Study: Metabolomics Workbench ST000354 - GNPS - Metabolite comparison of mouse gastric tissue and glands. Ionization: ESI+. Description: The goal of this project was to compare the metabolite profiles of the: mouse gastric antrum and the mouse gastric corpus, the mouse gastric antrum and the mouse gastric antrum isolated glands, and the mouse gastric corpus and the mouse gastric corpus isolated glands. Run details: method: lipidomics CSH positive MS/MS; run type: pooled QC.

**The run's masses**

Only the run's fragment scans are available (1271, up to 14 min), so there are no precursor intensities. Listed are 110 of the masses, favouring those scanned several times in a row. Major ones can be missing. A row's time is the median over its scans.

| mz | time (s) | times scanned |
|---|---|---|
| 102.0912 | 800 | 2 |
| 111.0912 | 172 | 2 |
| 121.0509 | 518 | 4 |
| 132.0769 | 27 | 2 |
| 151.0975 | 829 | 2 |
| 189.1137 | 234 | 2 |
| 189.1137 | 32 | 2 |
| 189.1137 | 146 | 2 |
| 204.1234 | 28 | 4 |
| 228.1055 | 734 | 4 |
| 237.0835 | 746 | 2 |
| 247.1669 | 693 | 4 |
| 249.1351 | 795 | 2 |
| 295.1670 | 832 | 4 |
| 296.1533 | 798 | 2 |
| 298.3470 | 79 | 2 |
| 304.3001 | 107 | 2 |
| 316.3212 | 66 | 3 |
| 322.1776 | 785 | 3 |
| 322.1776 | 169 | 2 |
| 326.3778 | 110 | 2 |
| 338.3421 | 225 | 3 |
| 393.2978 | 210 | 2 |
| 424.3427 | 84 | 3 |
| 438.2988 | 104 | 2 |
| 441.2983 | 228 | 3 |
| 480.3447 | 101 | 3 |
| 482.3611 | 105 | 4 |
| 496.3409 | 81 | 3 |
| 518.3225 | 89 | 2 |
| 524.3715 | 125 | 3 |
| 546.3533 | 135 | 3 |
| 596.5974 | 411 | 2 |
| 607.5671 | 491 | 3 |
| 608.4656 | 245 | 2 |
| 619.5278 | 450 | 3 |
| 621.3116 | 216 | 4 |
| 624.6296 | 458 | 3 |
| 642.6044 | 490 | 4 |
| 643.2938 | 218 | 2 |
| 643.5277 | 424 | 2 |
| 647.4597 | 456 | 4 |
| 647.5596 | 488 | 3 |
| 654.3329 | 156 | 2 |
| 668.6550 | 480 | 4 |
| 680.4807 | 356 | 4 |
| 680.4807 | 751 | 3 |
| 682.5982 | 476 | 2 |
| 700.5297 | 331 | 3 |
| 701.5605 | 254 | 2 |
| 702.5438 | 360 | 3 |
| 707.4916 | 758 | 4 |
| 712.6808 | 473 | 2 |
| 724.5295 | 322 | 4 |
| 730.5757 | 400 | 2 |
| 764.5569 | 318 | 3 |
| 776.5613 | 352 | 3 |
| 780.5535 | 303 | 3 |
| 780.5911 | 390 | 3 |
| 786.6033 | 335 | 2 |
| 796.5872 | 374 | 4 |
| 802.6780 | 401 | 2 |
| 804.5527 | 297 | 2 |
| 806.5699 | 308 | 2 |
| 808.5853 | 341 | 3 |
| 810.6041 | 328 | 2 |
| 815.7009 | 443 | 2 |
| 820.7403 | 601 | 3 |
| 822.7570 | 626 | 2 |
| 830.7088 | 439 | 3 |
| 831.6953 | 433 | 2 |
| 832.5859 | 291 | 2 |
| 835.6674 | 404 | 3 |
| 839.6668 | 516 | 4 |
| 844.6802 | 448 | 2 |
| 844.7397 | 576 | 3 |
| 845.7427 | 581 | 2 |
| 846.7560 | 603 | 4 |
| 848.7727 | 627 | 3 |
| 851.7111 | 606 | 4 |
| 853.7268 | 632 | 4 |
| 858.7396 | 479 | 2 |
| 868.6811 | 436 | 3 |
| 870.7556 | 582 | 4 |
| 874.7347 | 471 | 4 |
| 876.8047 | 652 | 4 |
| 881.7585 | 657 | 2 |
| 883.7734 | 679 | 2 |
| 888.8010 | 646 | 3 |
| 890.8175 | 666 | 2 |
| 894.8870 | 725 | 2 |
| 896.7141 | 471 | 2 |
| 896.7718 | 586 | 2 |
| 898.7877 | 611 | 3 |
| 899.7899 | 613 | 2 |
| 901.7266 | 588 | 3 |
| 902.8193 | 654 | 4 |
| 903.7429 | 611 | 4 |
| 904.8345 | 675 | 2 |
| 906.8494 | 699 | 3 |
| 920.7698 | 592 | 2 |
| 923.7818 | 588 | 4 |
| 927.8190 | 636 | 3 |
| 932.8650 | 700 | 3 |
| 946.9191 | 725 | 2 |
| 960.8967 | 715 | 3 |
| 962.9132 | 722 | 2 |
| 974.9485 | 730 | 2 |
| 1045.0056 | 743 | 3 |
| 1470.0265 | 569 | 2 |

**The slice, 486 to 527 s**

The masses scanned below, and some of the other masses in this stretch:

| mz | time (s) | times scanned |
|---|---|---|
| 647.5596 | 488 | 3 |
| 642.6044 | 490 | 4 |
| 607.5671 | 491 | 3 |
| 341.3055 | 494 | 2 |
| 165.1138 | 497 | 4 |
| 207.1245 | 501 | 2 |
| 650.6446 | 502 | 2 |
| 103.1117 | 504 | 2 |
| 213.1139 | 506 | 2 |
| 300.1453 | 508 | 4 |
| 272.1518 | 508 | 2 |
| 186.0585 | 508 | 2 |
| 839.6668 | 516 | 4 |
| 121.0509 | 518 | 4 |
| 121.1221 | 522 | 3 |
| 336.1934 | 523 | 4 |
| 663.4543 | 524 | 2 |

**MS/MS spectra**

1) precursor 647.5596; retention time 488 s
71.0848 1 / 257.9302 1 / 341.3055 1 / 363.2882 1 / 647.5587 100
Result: Tentative composition C39H76NaO5+. Confidence 0.51.
Fragment ions: 647.5587: precursor | 341.3055: C21H41O3+ | 71.0848: C5H11+

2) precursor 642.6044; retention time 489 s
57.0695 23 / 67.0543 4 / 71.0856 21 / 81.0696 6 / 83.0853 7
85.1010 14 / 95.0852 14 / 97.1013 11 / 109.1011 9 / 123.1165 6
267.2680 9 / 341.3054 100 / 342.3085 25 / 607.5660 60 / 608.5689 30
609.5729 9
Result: diacylglycerol; DG 18:0_18:0; C39H76O5; [M+NH4]+.
Fragment ions: 607.5660: C39H75O4+ loss of H2O + NH3 | 341.3054: C21H41O3+ | 267.2680: C18H35O+ | 123.1165: C9H15+ | 109.1011: C8H13+ | 97.1013: C7H13+ | 95.0852: C7H11+ | 85.1010: C6H13+ | 83.0853: C6H11+ | 81.0696: C6H9+ | 71.0856: C5H11+ | 67.0543: C5H7+ | 57.0695: C4H9+

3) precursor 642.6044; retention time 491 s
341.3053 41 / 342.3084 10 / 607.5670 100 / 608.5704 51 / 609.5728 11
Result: The fragments point to diacylglycerol: DG 18:0_18:0, C39H76O5, [M+NH4]+.
Fragment ions: 607.5670: C39H75O4+ loss of H2O + NH3 | 341.3053: C21H41O3+

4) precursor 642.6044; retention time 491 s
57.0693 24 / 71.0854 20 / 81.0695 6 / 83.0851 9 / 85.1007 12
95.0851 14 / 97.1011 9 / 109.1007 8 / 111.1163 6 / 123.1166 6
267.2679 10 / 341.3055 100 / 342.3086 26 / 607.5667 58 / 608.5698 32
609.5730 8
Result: DG 18:0_18:0, C39H76O5, [M+NH4]+; diacylglycerol by its class-specific fragments.
Fragment ions: 607.5667: C39H75O4+ loss of H2O + NH3 | 341.3055: C21H41O3+ | 267.2679: C18H35O+ | 123.1166: C9H15+ | 111.1163: C8H15+ | 109.1007: C8H13+ | 97.1011: C7H13+ | 95.0851: C7H11+ | 85.1007: C6H13+ | 83.0851: C6H11+ | 81.0695: C6H9+ | 71.0854: C5H11+ | 57.0693: C4H9+

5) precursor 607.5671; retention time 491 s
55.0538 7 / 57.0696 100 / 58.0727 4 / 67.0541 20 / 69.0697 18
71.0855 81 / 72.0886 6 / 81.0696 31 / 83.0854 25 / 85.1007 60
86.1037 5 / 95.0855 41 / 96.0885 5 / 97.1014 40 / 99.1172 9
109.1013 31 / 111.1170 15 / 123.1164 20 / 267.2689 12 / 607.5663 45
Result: Likely formula C39H76O5 ([M+H-H2O]+, ion C39H75O4+). Confidence 0.88.
Fragment ions: 607.5663: precursor | 123.1164: C9H15+ | 111.1170: C8H15+ | 109.1013: C8H13+ | 99.1172: C7H15+ | 97.1014: C7H13+ | 95.0855: C7H11+ | 85.1007: C6H13+ | 83.0854: C6H11+ | 81.0696: C6H9+ | 71.0855: C5H11+ | 69.0697: C5H9+ | 67.0541: C5H7+ | 57.0696: C4H9+ | 55.0538: C4H7+

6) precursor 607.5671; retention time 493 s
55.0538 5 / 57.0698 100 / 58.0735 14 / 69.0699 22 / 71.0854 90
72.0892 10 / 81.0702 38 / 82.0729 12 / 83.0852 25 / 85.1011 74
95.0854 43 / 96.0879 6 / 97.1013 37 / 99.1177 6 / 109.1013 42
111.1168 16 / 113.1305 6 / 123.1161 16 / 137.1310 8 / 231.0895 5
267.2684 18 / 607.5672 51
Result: Likely formula C39H76O5 ([M+H-H2O]+, ion C39H75O4+). Confidence 0.87. Likely class: Glycerolipids.
Fragment ions: 607.5672: precursor | 267.2684: C18H35O+ | 123.1161: C9H15+ | 111.1168: C8H15+ | 109.1013: C8H13+ | 97.1013: C7H13+ | 95.0854: C7H11+ | 85.1011: C6H13+ | 83.0852: C6H11+ | 81.0702: C6H9+ | 71.0854: C5H11+ | 69.0699: C5H9+ | 57.0698: C4H9+ | 55.0538: C4H7+

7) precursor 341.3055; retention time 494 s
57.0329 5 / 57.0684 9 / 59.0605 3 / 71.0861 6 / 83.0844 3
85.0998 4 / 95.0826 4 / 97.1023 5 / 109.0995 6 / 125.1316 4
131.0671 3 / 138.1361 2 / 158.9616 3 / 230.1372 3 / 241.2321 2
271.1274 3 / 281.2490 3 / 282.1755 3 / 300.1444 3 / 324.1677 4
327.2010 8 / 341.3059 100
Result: The ion is C21H41O3+. May be an in-source fragment.

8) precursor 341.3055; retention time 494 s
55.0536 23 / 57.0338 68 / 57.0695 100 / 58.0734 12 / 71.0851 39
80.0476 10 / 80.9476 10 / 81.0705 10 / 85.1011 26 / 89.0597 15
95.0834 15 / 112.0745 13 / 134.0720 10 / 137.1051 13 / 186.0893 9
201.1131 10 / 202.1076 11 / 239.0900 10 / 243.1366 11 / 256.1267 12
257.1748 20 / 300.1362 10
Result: The ion is C21H41O3+. May be an in-source fragment. Confidence 1.00.
Fragment ions: 85.1011: C6H13+ | 81.0705: C6H9+ | 71.0851: C5H11+ | 57.0695: C4H9+ | 57.0338: C3H5O+ | 55.0536: C4H7+

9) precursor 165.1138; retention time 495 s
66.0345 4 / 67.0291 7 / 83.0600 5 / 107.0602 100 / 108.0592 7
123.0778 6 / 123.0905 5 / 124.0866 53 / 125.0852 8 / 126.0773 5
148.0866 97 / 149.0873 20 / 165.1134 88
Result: The ion is C8H13N4+. Confidence 1.00.
Fragment ions: 165.1134: precursor | 148.0866: C8H10N3+ loss of NH3 | 124.0866: C6H10N3+ loss of C2H3N | 123.0905: C7H11N2+ loss of CH2N2 | 107.0602: C6H7N2+ loss of C2H6N2 | 83.0600: C4H7N2+ loss of C4H6N2 | 67.0291: C3H3N2+ loss of C5H10N2 | 66.0345: C4H4N+ loss of C4H9N3

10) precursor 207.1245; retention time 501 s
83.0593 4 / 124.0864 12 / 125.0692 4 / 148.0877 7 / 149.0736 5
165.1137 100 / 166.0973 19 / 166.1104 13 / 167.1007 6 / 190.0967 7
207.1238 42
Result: Likely formula C10H14N4O ([M+H]+, ion C10H15N4O+). Confidence 0.85.
Fragment ions: 207.1238: precursor | 190.0967: C10H12N3O+ loss of NH3 | 166.1104: C9H14N2O+• | 166.0973: C8H12N3O+ loss of C2H3N | 165.1137: C8H13N4+ loss of C2H2O | 124.0864: C6H10N3+ loss of C4H5NO | 83.0593: C4H7N2+

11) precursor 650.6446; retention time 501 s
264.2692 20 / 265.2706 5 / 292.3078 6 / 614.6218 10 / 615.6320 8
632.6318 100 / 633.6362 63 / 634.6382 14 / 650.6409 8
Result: Probably Cer 42:1;O2, C42H83NO3, as [M+H]+. Confidence 0.90.
Fragment ions: 650.6409: precursor | 632.6318: C42H82NO2+ loss of H2O | 614.6218: C42H80NO+ loss of 2 H2O

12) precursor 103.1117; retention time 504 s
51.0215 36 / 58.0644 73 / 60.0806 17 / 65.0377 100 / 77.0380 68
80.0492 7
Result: Tentative composition C6H15O+. A better scan would help confirm this. Some main peaks are unassigned, so the spectrum may be mixed.

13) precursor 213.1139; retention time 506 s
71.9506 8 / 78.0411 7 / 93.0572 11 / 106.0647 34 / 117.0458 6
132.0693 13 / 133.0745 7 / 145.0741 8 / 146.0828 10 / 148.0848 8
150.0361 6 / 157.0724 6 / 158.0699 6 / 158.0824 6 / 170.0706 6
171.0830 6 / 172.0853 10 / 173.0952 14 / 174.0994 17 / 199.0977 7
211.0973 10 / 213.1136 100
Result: Tentative composition C12H13N4+.

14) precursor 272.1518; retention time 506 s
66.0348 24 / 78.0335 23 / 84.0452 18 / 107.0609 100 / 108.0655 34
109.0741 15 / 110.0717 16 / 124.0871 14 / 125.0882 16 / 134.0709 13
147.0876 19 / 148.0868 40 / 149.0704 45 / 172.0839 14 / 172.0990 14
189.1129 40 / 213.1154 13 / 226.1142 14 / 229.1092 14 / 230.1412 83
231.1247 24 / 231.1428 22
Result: Losses from the precursor: C2H2O to 230.1412. Low-mass fragments fit 148.0868 C8H10N3+, 134.0709 C7H8N3+, 78.0335 C5H4N+. No confident formula. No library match.

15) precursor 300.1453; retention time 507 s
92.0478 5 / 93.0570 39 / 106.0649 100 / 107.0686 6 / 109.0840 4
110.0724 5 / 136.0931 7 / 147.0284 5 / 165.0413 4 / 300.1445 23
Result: Ranked ion formulas (unconfirmed): C14H22NO6+ 0.65. The first would be C14H21NO6 as [M+H]+. If C14H22NO6+: fragment formulas: 147.0284 C5H7O5+, 106.0649 C7H8N+. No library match.

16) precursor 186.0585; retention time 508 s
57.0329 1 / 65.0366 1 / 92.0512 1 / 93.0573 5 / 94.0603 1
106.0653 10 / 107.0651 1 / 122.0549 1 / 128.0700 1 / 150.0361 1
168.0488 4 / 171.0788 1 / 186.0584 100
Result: Likely formula C8H11NO2S ([M+H]+, ion C8H12NO2S+). A better scan would help confirm this. Confidence 0.93.
Fragment ions: 186.0584: precursor | 150.0361: C8H8NS+ loss of 2 H2O | 128.0700: C6H10NO2+ loss of C2H2S | 106.0653: C7H8N+ loss of CH4O2S | 93.0573: C6H7N+• | 57.0329: C3H5O+

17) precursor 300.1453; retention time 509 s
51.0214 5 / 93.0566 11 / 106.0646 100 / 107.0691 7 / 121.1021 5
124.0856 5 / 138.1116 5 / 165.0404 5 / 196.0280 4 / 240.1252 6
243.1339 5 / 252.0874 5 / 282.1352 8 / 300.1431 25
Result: Low-mass fragments fit 106.0646 C7H8N+. Ranked ion formulas (unconfirmed): C14H22NO6+ 0.70. The first would be C14H21NO6 as [M+H]+. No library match.

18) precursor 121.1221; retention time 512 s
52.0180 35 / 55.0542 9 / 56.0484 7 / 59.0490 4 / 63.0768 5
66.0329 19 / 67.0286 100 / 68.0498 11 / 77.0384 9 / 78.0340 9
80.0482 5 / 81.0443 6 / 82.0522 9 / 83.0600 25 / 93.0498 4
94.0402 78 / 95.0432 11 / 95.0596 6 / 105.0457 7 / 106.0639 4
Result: No confident formula. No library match.

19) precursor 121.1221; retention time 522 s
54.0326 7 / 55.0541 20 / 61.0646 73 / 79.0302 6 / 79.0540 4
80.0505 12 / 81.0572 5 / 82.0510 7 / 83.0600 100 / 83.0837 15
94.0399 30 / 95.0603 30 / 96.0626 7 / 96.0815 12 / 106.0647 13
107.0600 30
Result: Possibly a dimer of the ion at 61.0646. Low-mass fragments fit 61.0646 C3H9O+. No confident formula. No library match.

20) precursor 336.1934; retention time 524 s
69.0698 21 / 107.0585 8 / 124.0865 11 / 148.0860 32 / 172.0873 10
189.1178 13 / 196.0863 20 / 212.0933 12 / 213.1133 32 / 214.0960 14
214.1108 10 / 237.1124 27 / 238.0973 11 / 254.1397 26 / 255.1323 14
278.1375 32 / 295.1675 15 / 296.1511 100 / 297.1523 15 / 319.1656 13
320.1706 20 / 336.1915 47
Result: Losses from the precursor: NH3 to 319.1656. Low-mass fragments fit 148.0860 C8H10N3+, 124.0865 C6H10N3+, 69.0698 C5H9+. No confident formula. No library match.

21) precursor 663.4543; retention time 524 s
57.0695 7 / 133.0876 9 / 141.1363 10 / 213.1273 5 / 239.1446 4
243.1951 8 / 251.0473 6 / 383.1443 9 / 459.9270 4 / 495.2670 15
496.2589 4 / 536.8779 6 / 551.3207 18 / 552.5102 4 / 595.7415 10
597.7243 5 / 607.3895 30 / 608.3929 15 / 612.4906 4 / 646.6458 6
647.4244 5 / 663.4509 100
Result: [M+H]+ of C42H63O4P; a weak lead is Tris(2,4-di-tert-butylphenyl)phosphate, CC(C)(C)c1ccc(OP(=O)(Oc2ccc(C(C)(C)C)cc2C(C)(C)C)Oc2ccc(C(C)(C)C)cc2C(C)(C)C)c(C(C)(C)C)c1 or something close to it.

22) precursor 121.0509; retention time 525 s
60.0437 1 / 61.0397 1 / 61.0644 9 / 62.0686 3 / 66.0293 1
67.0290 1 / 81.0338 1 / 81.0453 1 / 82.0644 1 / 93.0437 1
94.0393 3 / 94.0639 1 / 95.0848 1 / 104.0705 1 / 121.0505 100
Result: Tentative composition C5H5N4+. A better scan would help confirm this.

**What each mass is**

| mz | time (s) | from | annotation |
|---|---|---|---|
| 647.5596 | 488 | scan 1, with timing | probably [M+Na]+ of the molecule that gives 642.6044 (DG 18:0_18:0) |
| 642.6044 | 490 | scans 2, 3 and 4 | DG 18:0_18:0, C39H76O5 [M+NH4]+ |
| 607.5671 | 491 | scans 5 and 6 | probably C39H76O5 [M+H-H2O]+ |
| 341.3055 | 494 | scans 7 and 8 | probably C21H41O3+ |
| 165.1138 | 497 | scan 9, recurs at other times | C8H13N4+ (perhaps background, or a peak's tail) |
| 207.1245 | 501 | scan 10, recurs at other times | probably C10H14N4O [M+H]+ (perhaps background, or a peak's tail) |
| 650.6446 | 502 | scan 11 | likely Cer 42:1;O2, C42H83NO3 [M+H]+ |
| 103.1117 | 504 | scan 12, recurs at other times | tentatively C6H15O+ (the spectrum may be mixed) (perhaps background, or a peak's tail) |
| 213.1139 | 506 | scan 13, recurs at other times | tentatively C12H13N4+ (perhaps background, or a peak's tail) |
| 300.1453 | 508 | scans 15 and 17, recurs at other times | unknown (perhaps background, or a peak's tail) |
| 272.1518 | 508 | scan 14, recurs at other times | unknown (perhaps background, or a peak's tail) |
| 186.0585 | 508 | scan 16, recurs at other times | probably C8H11NO2S [M+H]+ (perhaps background, or a peak's tail) |
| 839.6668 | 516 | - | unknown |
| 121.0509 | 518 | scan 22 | tentatively C5H5N4+ |
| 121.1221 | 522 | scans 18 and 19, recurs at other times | unknown (perhaps background, or a peak's tail) |
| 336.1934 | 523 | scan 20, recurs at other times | unknown (perhaps background, or a peak's tail) |
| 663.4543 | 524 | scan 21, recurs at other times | tentatively Tris(2,4-di-tert-butylphenyl)phosphate or an isomer, C42H63O4P [M+H]+, usually a lab contaminant (perhaps background, or a peak's tail) |

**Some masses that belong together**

- At 490 s, 2 masses probably come from one molecule, DG 18:0_18:0 (C39H76O5): 642.6044 [M+NH4]+ and 647.5596 [M+Na]+.